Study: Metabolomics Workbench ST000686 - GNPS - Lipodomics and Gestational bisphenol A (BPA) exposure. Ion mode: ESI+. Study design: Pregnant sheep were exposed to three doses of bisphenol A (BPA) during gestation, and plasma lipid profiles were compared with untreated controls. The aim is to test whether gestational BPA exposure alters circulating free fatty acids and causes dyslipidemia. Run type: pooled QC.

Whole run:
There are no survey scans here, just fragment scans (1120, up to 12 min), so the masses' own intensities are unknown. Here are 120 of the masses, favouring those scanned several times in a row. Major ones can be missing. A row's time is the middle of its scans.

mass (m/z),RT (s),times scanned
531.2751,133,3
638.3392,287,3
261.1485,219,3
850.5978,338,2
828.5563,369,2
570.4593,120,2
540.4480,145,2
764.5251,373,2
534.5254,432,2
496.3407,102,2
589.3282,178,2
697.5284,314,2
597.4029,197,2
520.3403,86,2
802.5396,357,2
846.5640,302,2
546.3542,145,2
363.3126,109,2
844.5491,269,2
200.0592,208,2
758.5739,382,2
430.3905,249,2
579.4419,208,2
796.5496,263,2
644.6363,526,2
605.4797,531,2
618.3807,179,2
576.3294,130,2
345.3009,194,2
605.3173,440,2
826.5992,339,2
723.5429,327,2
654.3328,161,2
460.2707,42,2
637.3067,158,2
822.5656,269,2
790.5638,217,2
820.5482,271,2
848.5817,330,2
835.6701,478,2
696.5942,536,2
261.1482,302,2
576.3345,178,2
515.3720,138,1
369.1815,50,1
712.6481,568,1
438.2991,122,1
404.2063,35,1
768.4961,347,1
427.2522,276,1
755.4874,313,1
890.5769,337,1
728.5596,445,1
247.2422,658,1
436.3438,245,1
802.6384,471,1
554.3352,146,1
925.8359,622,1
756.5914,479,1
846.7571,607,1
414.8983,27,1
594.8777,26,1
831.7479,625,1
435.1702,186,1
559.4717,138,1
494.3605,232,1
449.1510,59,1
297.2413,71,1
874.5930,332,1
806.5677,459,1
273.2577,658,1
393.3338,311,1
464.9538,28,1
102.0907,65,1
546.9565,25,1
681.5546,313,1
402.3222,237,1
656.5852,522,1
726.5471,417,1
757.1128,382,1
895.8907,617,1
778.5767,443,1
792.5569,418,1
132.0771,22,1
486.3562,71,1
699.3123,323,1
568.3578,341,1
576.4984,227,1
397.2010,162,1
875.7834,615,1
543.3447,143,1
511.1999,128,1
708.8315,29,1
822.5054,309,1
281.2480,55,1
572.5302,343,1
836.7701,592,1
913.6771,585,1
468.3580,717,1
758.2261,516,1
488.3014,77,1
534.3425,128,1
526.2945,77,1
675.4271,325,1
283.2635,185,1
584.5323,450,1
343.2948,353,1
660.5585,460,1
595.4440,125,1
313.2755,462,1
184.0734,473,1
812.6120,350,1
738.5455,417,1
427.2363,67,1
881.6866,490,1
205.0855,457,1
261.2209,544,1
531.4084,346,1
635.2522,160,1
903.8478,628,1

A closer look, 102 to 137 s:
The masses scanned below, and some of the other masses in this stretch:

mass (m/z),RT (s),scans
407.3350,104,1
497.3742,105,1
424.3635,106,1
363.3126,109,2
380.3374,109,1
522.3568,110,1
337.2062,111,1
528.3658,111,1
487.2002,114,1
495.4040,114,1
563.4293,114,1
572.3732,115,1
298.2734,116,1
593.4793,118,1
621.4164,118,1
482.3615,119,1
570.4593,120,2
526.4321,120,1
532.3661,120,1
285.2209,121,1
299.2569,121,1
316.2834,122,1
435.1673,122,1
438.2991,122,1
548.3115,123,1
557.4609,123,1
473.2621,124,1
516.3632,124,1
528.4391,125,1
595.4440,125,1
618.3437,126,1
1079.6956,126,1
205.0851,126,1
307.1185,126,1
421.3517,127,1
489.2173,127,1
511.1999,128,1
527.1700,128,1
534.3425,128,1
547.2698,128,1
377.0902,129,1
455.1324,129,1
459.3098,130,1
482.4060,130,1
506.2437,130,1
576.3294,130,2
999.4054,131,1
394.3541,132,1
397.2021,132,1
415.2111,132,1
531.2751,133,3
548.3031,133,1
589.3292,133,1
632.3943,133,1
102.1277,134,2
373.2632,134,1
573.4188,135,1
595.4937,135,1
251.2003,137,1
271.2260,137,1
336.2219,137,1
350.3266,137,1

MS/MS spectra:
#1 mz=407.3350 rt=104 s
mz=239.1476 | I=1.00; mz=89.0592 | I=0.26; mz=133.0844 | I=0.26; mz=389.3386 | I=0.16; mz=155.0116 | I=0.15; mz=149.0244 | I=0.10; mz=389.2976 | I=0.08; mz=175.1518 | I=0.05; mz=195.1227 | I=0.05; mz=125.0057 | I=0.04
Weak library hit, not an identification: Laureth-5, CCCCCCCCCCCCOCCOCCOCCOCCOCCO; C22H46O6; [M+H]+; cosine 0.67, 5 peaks. Ranked ion formulas (unconfirmed): C22H47O6+, score 0.12. Low-mass fragments fit 89.0592 C4H9O2+. Possible markers: 89.0592 (polyethylene glycol unit).

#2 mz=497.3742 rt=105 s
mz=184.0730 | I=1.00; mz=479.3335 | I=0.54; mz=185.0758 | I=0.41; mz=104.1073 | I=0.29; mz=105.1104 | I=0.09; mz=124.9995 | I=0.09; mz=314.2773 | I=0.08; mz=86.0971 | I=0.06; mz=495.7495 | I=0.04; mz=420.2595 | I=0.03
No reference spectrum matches. No formula scored well. Low-mass fragments fit 104.1073 C5H14NO+, 86.0971 C5H12N+. Possible markers: 104.1073 (choline).

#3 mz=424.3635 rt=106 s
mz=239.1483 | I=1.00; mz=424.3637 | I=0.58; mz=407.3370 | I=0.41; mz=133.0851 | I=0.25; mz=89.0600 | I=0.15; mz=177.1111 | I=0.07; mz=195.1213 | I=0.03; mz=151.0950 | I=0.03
Likely Laureth-5, CCCCCCCCCCCCOCCOCCOCCOCCOCCO or a close isomer (C22H46O6, [M+NH4]+). Estimated probability 0.78. Likely class: Organooxygen compounds.
Assigned peaks: m/z 424.3637 C22H50NO6+ precursor | m/z 407.3370 C22H47O6+ (loss of NH3) | m/z 239.1483 C10H23O6+ (loss of C12H27N)

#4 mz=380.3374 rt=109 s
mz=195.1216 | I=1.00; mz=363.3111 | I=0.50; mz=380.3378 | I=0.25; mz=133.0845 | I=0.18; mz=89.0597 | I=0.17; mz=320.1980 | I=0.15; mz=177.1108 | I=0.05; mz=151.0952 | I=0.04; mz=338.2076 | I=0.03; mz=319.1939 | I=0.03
Likely 3,6,9,12-Tetraoxatetracosan-1-ol, CCCCCCCCCCCCOCCOCCOCCOCCO or a close isomer (C20H42O5, [M+NH4]+). Estimated probability 0.79. Likely class: Organooxygen compounds.
Assigned peaks: m/z 380.3378 C20H46NO5+ precursor | m/z 363.3111 C20H43O5+ (loss of NH3) | m/z 195.1216 C8H19O5+ (loss of C12H27N) | m/z 151.0952 C6H15O4+

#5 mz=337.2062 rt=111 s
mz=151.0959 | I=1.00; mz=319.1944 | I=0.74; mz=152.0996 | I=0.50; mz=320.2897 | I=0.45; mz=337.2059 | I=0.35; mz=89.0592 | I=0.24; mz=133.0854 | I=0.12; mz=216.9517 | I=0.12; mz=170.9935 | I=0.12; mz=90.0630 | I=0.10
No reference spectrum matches. No formula scored well. Mass differences fit H2O to 319.1944. Low-mass fragments fit 89.0592 C4H9O2+. Possible markers: 89.0592 (polyethylene glycol unit).

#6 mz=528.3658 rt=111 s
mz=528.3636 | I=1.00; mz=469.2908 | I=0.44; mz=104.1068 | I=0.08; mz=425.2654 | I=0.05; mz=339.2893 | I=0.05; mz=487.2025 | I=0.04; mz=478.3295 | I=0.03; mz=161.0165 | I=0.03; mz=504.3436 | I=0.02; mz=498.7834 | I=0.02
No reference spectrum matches. No formula scored well. Mass differences fit C3H9N to 469.2908. Low-mass fragments fit 104.1068 C5H14NO+. Possible markers: 104.1068 (choline).

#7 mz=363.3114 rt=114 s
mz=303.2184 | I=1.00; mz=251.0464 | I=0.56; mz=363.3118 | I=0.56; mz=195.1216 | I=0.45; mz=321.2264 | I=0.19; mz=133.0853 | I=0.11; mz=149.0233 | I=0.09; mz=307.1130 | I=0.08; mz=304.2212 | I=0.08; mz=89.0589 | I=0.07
Elutes with scan 4, and the two masses fit one molecule, C20H42O5, as [M+NH4]+ there and [M+H]+ here. So this ion is probably C20H43O5+.

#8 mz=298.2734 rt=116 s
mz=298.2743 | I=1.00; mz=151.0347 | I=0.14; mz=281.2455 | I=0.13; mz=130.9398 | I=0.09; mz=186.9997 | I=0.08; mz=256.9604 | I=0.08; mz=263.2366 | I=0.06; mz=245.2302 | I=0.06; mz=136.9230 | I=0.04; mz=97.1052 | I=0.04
Best ion formula, uncertain: C18H36NO2+.

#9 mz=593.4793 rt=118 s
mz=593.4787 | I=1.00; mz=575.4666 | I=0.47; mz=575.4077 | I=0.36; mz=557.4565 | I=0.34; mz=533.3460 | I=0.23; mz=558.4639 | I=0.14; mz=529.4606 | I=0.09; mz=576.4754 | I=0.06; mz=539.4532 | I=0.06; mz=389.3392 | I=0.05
Best ion formula, uncertain: C36H65O6+. Estimated probability 0.88.
Assigned peaks: m/z 593.4787 C36H65O6+ precursor | m/z 576.4754 C36H64O5+• | m/z 575.4666 C36H63O5+ (loss of H2O) | m/z 558.4639 C36H62O4+• | m/z 557.4565 C36H61O4+ (loss of 2 H2O) | m/z 529.4606 C35H61O3+ (loss of CH2O2 + H2O) | m/z 389.3392 C26H45O2+

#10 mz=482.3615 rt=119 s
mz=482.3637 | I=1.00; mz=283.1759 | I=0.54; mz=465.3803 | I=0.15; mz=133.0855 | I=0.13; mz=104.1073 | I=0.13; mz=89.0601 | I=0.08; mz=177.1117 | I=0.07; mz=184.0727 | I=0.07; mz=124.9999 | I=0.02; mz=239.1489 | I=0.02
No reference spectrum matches. No formula scored well. Low-mass fragments fit 104.1073 C5H14NO+, 89.0601 C4H9O2+. Possible markers: 104.1073 (choline).

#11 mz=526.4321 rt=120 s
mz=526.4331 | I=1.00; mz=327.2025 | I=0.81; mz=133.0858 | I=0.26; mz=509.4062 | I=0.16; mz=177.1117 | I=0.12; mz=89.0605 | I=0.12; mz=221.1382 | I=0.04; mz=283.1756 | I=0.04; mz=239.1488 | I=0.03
Ion C27H60NO8+, likely [M+NH4]+ of C27H56O8; structure open. Estimated probability 0.92. Likely class: Organooxygen compounds.
Assigned peaks: m/z 526.4331 C27H60NO8+ precursor | m/z 509.4062 C27H57O8+ (loss of NH3) | m/z 327.2025 C14H31O8+ (loss of C13H29N) | m/z 283.1756 C12H27O7+

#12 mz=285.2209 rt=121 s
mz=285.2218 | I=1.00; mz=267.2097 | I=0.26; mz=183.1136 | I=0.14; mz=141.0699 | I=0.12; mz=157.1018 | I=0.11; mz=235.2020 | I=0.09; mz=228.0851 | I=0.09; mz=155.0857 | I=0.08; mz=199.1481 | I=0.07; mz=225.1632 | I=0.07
Best ion formula, uncertain: C20H29O+. Estimated probability 0.90.
Assigned peaks: m/z 285.2218 C20H29O+ precursor | m/z 267.2097 C20H27+ (loss of H2O) | m/z 225.1632 C17H21+ (loss of C3H8O) | m/z 199.1481 C15H19+ (loss of C5H10O) | m/z 157.1018 C12H13+ (loss of C8H16O) | m/z 155.0857 C12H11+ (loss of C8H18O) | m/z 141.0699 C11H9+ (loss of C9H20O)

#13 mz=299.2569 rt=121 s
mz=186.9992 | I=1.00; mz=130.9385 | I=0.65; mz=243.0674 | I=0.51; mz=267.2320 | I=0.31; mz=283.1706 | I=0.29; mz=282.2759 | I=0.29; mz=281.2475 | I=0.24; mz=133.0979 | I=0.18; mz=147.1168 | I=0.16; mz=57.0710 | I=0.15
Best ion formula, uncertain: C18H35O3+. Another ion of the same compound would help confirm this. Some main peaks are unassigned, so the spectrum may be mixed.

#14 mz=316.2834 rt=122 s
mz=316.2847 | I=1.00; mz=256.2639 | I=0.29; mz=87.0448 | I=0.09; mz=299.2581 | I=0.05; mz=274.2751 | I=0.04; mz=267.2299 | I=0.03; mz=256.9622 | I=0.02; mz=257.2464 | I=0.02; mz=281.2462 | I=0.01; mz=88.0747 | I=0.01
Composition C18H38NO3+; not identified further. Estimated probability 1.00.
Assigned peaks: m/z 316.2847 C18H38NO3+ precursor | m/z 299.2581 C18H35O3+ (loss of NH3) | m/z 281.2462 C18H33O2+ (loss of H2O + NH3) | m/z 274.2751 C16H36NO2+ (loss of C2H2O) | m/z 267.2299 C17H31O2+ | m/z 257.2464 C16H33O2+ (loss of C2H5NO) | m/z 256.2639 C16H34NO+ (loss of C2H4O2) | m/z 88.0747 C4H10NO+ | m/z 87.0448 C4H7O2+
Possible structures for C18H37NO3 [M+H]+ (probability): 2-[dodecyl(2-hydroxyethyl)amino]ethyl acetate, CCCCCCCCCCCCN(CCO)CCOC(C)=O (0.26) | not listed (0.74)

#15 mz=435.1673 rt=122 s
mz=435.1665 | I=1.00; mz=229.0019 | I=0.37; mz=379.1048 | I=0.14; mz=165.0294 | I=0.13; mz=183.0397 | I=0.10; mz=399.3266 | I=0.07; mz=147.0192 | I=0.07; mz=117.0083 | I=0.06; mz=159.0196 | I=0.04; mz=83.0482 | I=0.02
Ion C19H33O7P2+, likely [M+H]+ of C19H32O7P2; structure open. Estimated probability 0.93. Likely class: Benzene and substituted derivatives.
Assigned peaks: m/z 435.1665 C19H33O7P2+ precursor | m/z 379.1048 C15H25O7P2+ (loss of C4H8) | m/z 229.0019 C5H11O6P2+ | m/z 159.0196 C6H8O3P+ | m/z 147.0192 C5H8O3P+ | m/z 83.0482 C5H7O+
Possible structures for C19H32O7P2 [M+H]+ (probability): CC(C)(C)c1ccc(OP2OCC(CO)(COP(O)O)CO2)c(C(C)(C)C)c1 (in silico) (0.20) | not listed (0.80)

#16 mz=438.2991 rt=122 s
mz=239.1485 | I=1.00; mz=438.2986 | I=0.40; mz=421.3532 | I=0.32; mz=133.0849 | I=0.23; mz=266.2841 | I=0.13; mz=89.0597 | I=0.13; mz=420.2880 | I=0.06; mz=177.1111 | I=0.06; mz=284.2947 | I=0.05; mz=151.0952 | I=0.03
Best ion formula, uncertain: C21H45NO6P+.

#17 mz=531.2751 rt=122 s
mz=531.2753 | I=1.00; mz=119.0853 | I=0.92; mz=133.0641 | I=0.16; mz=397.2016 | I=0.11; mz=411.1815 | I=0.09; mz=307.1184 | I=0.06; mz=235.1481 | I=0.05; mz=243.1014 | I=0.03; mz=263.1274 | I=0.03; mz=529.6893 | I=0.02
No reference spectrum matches. Ranked ion formulas (unconfirmed): C33H39O6+, score 0.26. Low-mass fragments fit 119.0853 C9H11+.

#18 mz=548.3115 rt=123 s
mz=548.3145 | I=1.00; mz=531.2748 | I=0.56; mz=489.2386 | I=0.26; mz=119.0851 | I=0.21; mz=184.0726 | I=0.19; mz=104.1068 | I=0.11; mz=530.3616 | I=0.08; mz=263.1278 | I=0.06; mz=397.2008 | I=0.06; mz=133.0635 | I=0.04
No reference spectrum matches. No formula scored well. Low-mass fragments fit 119.0851 C9H11+, 104.1068 C5H14NO+. Possible markers: 104.1068 (choline).

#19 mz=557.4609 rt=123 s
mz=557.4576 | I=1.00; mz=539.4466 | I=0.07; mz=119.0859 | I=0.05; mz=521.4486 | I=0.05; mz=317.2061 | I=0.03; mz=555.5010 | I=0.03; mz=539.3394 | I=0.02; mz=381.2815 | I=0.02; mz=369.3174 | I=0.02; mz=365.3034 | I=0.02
Best ion formula, uncertain: C36H61O4+.

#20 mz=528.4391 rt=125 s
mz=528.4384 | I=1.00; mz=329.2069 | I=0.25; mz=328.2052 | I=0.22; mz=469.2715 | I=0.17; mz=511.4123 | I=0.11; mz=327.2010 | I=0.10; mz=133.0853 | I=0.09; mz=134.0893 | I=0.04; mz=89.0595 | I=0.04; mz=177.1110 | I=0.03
Best ion formula, uncertain: C27H60NO8+. The selected precursor is its M+2 isotope peak.

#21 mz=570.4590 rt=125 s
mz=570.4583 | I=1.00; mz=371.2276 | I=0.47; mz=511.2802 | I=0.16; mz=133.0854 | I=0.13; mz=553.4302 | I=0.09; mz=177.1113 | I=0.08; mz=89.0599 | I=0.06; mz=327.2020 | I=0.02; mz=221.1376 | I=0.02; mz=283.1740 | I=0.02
Ion C29H64NO9+, likely [M+NH4]+ of C29H60O9; structure open. Estimated probability 0.95. Likely class: Organooxygen compounds.
Assigned peaks: m/z 570.4583 C29H64NO9+ precursor | m/z 553.4302 C29H61O9+ (loss of NH3) | m/z 371.2276 C16H35O9+ (loss of C13H29N) | m/z 327.2020 C14H31O8+ | m/z 283.1740 C12H27O7+ | m/z 221.1376 C10H21O5+ | m/z 177.1113 C8H17O4+ | m/z 133.0854 C6H13O3+ | m/z 89.0599 C4H9O2+
Possible structures for C29H60O9 [M+NH4]+ (probability): CCCCCCCCCCCC(C)OCCOCCOCCOCCOCCOCCOCCOCCO (0.23) | CCCCCCCCCCCCCOCCOCCOCCOCCOCCOCCOCCOCCO (0.06) | CCCCCCC(CCCCCC)OCCOCCOCCOCCOCCOCCOCCOCCO (in silico) (0.03) | not listed (0.68)

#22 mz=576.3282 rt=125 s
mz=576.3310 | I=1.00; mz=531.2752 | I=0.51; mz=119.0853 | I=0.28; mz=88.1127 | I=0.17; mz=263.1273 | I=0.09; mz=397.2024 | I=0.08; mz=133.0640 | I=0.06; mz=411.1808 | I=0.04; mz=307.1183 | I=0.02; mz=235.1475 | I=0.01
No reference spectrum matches. No formula scored well. Low-mass fragments fit 119.0853 C9H11+, 88.1127 C5H14N+.

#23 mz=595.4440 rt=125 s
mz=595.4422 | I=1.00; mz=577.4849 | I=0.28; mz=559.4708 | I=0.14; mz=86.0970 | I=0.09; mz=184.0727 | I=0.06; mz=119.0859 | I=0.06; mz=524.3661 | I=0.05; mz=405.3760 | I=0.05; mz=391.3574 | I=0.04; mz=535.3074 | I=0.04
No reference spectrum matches. No formula scored well. Low-mass fragments fit 119.0859 C9H11+, 86.0970 C5H12N+.

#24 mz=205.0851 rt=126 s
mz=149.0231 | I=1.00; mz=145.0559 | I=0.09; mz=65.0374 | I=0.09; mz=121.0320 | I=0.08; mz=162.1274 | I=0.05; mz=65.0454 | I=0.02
Likely Monobutyl phthalate, CCCCOC(=O)c1ccccc1C(=O)O or a close isomer (C12H14O4, [M+H-H2O]+). Estimated probability 0.85. Likely class: Benzene and substituted derivatives.
Assigned peaks: m/z 149.0231 C8H5O3+ (loss of C4H8) | m/z 65.0374 C5H5+ (loss of C7H8O3)
Possible structures for C12H14O4 [M+H-H2O]+ (probability): Monobutyl phthalate, CCCCOC(=O)c1ccccc1C(=O)O (0.44) | not listed (0.56)

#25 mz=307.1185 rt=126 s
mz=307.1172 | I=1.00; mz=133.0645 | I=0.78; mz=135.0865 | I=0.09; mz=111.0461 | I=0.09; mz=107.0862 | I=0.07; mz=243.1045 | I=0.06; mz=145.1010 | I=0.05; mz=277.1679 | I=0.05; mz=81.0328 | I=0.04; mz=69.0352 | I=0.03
Composition C16H19O6+; not identified further. This scan alone may not settle the call. Estimated probability 0.95.
Assigned peaks: m/z 307.1172 C16H19O6+ precursor | m/z 145.1010 C11H13+ (loss of C5H6O6) | m/z 133.0645 C9H9O+ (loss of C7H10O5) | m/z 107.0862 C8H11+ | m/z 81.0328 C5H5O+

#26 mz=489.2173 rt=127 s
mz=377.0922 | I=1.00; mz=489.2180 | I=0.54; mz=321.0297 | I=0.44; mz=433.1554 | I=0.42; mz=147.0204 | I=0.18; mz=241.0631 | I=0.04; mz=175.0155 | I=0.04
Best ion formula, uncertain: C23H39O7P2+. Another ion of the same compound would help confirm this. Estimated probability 0.79.
Assigned peaks: m/z 489.2180 C23H39O7P2+ precursor | m/z 433.1554 C19H31O7P2+ (loss of C4H8) | m/z 377.0922 C15H23O7P2+ (loss of C8H16) | m/z 321.0297 C11H15O7P2+ (loss of C12H24) | m/z 147.0204 C5H8O3P+

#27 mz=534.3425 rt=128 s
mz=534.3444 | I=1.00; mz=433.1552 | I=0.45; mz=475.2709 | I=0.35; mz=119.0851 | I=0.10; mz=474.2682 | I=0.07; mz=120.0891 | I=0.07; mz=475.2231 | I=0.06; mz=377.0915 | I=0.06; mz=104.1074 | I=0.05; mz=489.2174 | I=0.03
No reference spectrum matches. No formula scored well. Low-mass fragments fit 119.0851 C9H11+, 104.1074 C5H14NO+.

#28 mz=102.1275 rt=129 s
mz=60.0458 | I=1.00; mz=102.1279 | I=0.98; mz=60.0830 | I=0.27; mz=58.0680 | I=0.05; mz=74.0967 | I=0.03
Best ion formula, uncertain: C6H16N+.

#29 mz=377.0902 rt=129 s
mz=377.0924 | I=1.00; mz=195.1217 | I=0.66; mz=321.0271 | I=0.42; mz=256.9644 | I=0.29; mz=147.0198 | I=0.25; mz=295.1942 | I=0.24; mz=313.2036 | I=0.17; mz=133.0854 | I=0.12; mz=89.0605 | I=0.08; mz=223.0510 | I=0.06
Probably not a sample metabolite as such: iron adduct ion, FeC17H23NO5+. Estimated probability 0.82.

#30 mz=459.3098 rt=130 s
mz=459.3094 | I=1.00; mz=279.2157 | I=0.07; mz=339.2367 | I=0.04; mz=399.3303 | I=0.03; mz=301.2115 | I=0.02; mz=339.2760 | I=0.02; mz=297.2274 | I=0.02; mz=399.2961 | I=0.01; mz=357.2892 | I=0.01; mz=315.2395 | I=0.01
Best ion formula, uncertain: C23H48KO6+. Another ion of the same compound would help confirm this.

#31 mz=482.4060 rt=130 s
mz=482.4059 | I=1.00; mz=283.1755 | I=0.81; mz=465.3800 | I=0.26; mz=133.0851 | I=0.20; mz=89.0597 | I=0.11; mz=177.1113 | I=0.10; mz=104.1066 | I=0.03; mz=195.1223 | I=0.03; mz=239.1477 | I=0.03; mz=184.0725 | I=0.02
Ion C25H56NO7+, likely [M+NH4]+ of C25H52O7; structure open. Estimated probability 0.94. Likely class: Organooxygen compounds.
Assigned peaks: m/z 482.4059 C25H56NO7+ precursor | m/z 465.3800 C25H53O7+ (loss of NH3) | m/z 283.1755 C12H27O7+ (loss of C13H29N)
Possible structures for C25H52O7 [M+NH4]+ (probability): CCCCCCCCCCCCCOCCOCCOCCOCCOCCOCCO (0.22) | CCCCCCCCCCCC(C)OCCOCCOCCOCCOCCOCCO (in silico) (0.10) | not listed (0.68)

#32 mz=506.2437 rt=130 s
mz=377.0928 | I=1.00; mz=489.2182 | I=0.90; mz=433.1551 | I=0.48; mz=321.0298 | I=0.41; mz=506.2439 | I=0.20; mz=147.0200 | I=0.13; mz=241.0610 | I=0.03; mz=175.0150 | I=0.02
Ion C23H42NO7P2+, likely [M+NH4]+ of C23H38O7P2; structure open. Estimated probability 0.81.
Assigned peaks: m/z 506.2439 C23H42NO7P2+ precursor | m/z 489.2182 C23H39O7P2+ (loss of NH3) | m/z 433.1551 C19H31O7P2+ (loss of C4H11N) | m/z 377.0928 C15H23O7P2+ (loss of C8H19N) | m/z 321.0298 C11H15O7P2+ (loss of C12H27N) | m/z 147.0200 C5H8O3P+
Possible structures for C23H38O7P2 [M+NH4]+ (probability): CC(C)(C)c1cc(C(C)(C)C)c(OP2OCC3(CO2)COP(=O)(O)OC3)c(C(C)(C)C)c1 (in silico) (0.18) | not listed (0.82)

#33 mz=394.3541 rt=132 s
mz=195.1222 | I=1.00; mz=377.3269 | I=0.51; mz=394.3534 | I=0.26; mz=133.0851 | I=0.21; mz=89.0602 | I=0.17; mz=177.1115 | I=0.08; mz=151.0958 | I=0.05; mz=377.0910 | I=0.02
Ion C21H48NO5+, likely [M+NH4]+ of C21H44O5; structure open. Estimated probability 0.95. Likely class: Organooxygen compounds.
Assigned peaks: m/z 394.3534 C21H48NO5+ precursor | m/z 377.3269 C21H45O5+ (loss of NH3) | m/z 195.1222 C8H19O5+ (loss of C13H29N) | m/z 151.0958 C6H15O4+
Possible structures for C21H44O5 [M+NH4]+ (probability): 2-[2-[2-(2-tridecoxyethoxy)ethoxy]ethoxy]ethanol, CCCCCCCCCCCCCOCCOCCOCCOCCO (0.26) | 2-[2-[2-[2-(11-methyldodecoxy)ethoxy]ethoxy]ethoxy]ethanol, CC(C)CCCCCCCCCCOCCOCCOCCOCCO (0.03) | not listed (0.71)

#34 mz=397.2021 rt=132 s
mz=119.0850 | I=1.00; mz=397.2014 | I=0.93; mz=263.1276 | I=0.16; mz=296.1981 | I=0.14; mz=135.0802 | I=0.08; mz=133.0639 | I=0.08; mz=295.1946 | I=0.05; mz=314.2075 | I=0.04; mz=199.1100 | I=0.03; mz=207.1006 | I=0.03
Composition C24H29O5+; not identified further. Estimated probability 0.94.
Assigned peaks: m/z 397.2014 C24H29O5+ precursor | m/z 263.1276 C15H19O4+ (loss of C9H10O) | m/z 135.0802 C9H11O+ | m/z 133.0639 C9H9O+ | m/z 119.0850 C9H11+
Possible structures for C24H30O6 [M+H-H2O]+ (probability): Dimethyldibenzylidene sorbitol, Cc1ccc(C2OC3COC(c4ccc(C)c(C)c4)OC3C(C(O)CO)O2)cc1C (0.21) | Cc1ccc(C)c(C2OC3COC(c4cc(C)ccc4C)OC3C(C(O)CO)O2)c1 (0.04) | not listed (0.75)

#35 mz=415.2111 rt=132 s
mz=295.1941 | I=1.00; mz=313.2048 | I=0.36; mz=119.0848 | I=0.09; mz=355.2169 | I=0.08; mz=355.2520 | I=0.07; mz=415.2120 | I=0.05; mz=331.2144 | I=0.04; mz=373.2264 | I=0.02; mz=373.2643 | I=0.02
Best ion formula, uncertain: C24H31O6+. Another ion of the same compound would help confirm this. Some main peaks are unassigned, so the spectrum may be mixed.

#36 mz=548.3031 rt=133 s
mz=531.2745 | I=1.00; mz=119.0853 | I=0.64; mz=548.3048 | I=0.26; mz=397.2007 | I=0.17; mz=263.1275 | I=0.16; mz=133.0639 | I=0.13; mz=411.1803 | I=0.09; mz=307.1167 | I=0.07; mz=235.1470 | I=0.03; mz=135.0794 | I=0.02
Ion C33H42NO6+, likely [M+NH4]+ of C33H38O6; structure open. Estimated probability 0.90.
Assigned peaks: m/z 548.3048 C33H42NO6+ precursor | m/z 531.2745 C33H39O6+ (loss of NH3) | m/z 411.1803 C24H27O6+ (loss of C9H15N) | m/z 397.2007 C24H29O5+ (loss of C9H13NO) | m/z 307.1167 C16H19O6+ | m/z 263.1275 C15H19O4+ | m/z 133.0639 C9H9O+ | m/z 119.0853 C9H11+

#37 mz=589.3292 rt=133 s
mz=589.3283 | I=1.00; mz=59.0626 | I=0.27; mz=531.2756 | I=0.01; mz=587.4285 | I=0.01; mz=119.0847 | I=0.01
Best ion formula, uncertain: C35H45N2O6+. Another ion of the same compound would help confirm this.

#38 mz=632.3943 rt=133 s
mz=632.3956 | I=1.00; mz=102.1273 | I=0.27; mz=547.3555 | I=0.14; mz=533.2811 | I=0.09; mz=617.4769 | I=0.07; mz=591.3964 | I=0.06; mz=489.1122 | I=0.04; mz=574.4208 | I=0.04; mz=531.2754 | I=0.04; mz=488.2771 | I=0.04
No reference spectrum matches. No formula scored well. Low-mass fragments fit 102.1273 C6H16N+.

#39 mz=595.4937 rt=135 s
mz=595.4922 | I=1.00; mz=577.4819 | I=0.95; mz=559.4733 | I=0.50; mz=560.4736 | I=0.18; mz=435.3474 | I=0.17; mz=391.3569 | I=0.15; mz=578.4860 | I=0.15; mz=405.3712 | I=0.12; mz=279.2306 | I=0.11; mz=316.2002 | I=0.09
Ion C36H67O6+, likely [M+H]+ of C36H66O6; structure open. Estimated probability 0.85.
Assigned peaks: m/z 595.4922 C36H67O6+ precursor | m/z 577.4819 C36H65O5+ (loss of H2O) | m/z 559.4733 C36H63O4+ (loss of 2 H2O) | m/z 435.3474 C27H47O4+ (loss of C9H20O2) | m/z 405.3712 C27H49O2+ (loss of C9H18O4) | m/z 391.3569 C26H47O2+ | m/z 279.2306 C18H31O2+

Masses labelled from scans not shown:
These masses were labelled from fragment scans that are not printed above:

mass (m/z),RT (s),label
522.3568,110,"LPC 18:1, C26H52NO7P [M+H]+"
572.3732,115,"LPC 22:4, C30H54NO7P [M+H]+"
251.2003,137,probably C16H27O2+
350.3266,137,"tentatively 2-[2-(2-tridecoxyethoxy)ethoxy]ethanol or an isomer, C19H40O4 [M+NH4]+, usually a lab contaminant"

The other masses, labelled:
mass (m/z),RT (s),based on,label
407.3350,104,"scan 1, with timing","probably [M+H]+ of the molecule that gives 424.3635 (likely Laureth-5 or an isomer), usually a lab contaminant"
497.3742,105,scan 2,no label
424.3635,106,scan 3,"likely Laureth-5 or an isomer, C22H46O6 [M+NH4]+, usually a lab contaminant"
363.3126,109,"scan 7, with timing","probably [M+H]+ of the molecule that gives 380.3374 (likely 3,6,9,12-Tetraoxatetracosan-1-ol or an isomer), usually a lab contaminant"
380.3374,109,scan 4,"likely 3,6,9,12-Tetraoxatetracosan-1-ol or an isomer, C20H42O5 [M+NH4]+, usually a lab contaminant"
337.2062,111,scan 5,no label
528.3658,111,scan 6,no label
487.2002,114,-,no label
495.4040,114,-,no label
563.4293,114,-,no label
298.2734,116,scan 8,tentatively C18H36NO2+
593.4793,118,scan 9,tentatively C36H65O6+
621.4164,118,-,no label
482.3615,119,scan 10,no label
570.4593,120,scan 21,probably C29H60O9 [M+NH4]+
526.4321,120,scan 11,probably C27H56O8 [M+NH4]+
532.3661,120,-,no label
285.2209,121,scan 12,tentatively C20H29O+
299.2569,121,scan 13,tentatively C18H35O3+ (the spectrum may be mixed)
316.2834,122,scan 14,C18H38NO3+
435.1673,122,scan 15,probably C19H32O7P2 [M+H]+
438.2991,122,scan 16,tentatively C21H45NO6P+
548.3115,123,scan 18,no label
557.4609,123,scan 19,tentatively C36H61O4+
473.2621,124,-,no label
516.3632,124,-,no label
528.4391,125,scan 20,perhaps an isotope peak of C27H60NO8+
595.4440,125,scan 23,no label
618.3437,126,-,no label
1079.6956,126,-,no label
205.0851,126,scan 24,"likely Monobutyl phthalate or an isomer, C12H14O4 [M+H-H2O]+, usually a lab contaminant"
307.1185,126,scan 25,probably C16H19O6+
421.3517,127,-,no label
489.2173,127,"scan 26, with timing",probably [M+H]+ of the molecule that gives 506.2437 (C23H38O7P2)
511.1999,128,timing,probably [M+Na]+ of the molecule that gives 506.2437 (C23H38O7P2)
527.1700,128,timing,probably [M+K]+ of the molecule that gives 506.2437 (C23H38O7P2)
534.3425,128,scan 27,no label
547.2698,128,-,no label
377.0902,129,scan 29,probably an iron adduct ion
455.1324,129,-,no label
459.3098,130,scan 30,tentatively C23H48KO6+
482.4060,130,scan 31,probably C25H52O7 [M+NH4]+
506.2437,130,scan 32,probably C23H38O7P2 [M+NH4]+
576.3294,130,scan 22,no label
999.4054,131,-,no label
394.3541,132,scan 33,probably C21H44O5 [M+NH4]+
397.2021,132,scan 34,C24H29O5+
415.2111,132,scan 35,tentatively C24H31O6+ (the spectrum may be mixed)
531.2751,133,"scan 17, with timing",probably [M+H]+ of the molecule that gives 548.3031 (C33H38O6)
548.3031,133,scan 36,probably C33H38O6 [M+NH4]+
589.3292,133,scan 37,tentatively C35H45N2O6+
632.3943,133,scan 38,no label
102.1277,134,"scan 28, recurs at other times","tentatively C6H16N+ (perhaps background, or a peak's tail)"
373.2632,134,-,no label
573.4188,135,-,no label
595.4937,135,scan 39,probably C36H66O6 [M+H]+
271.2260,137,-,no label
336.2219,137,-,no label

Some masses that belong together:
- At 106 s, 2 masses probably come from one molecule, likely Laureth-5 or an isomer (C22H46O6), usually a lab contaminant: 424.3635 [M+NH4]+ and 407.3350 [M+H]+.
- At 109 s, 2 masses probably come from one molecule, likely 3,6,9,12-Tetraoxatetracosan-1-ol or an isomer (C20H42O5), usually a lab contaminant: 380.3374 [M+NH4]+ and 363.3126 [M+H]+.
- At 130 s, 4 masses probably come from one molecule, C23H38O7P2: 506.2437 [M+NH4]+, 489.2173 [M+H]+, 511.1999 [M+Na]+ and 527.1700 [M+K]+.
- At 133 s, 2 masses probably come from one molecule, C33H38O6: 548.3031 [M+NH4]+ and 531.2751 [M+H]+.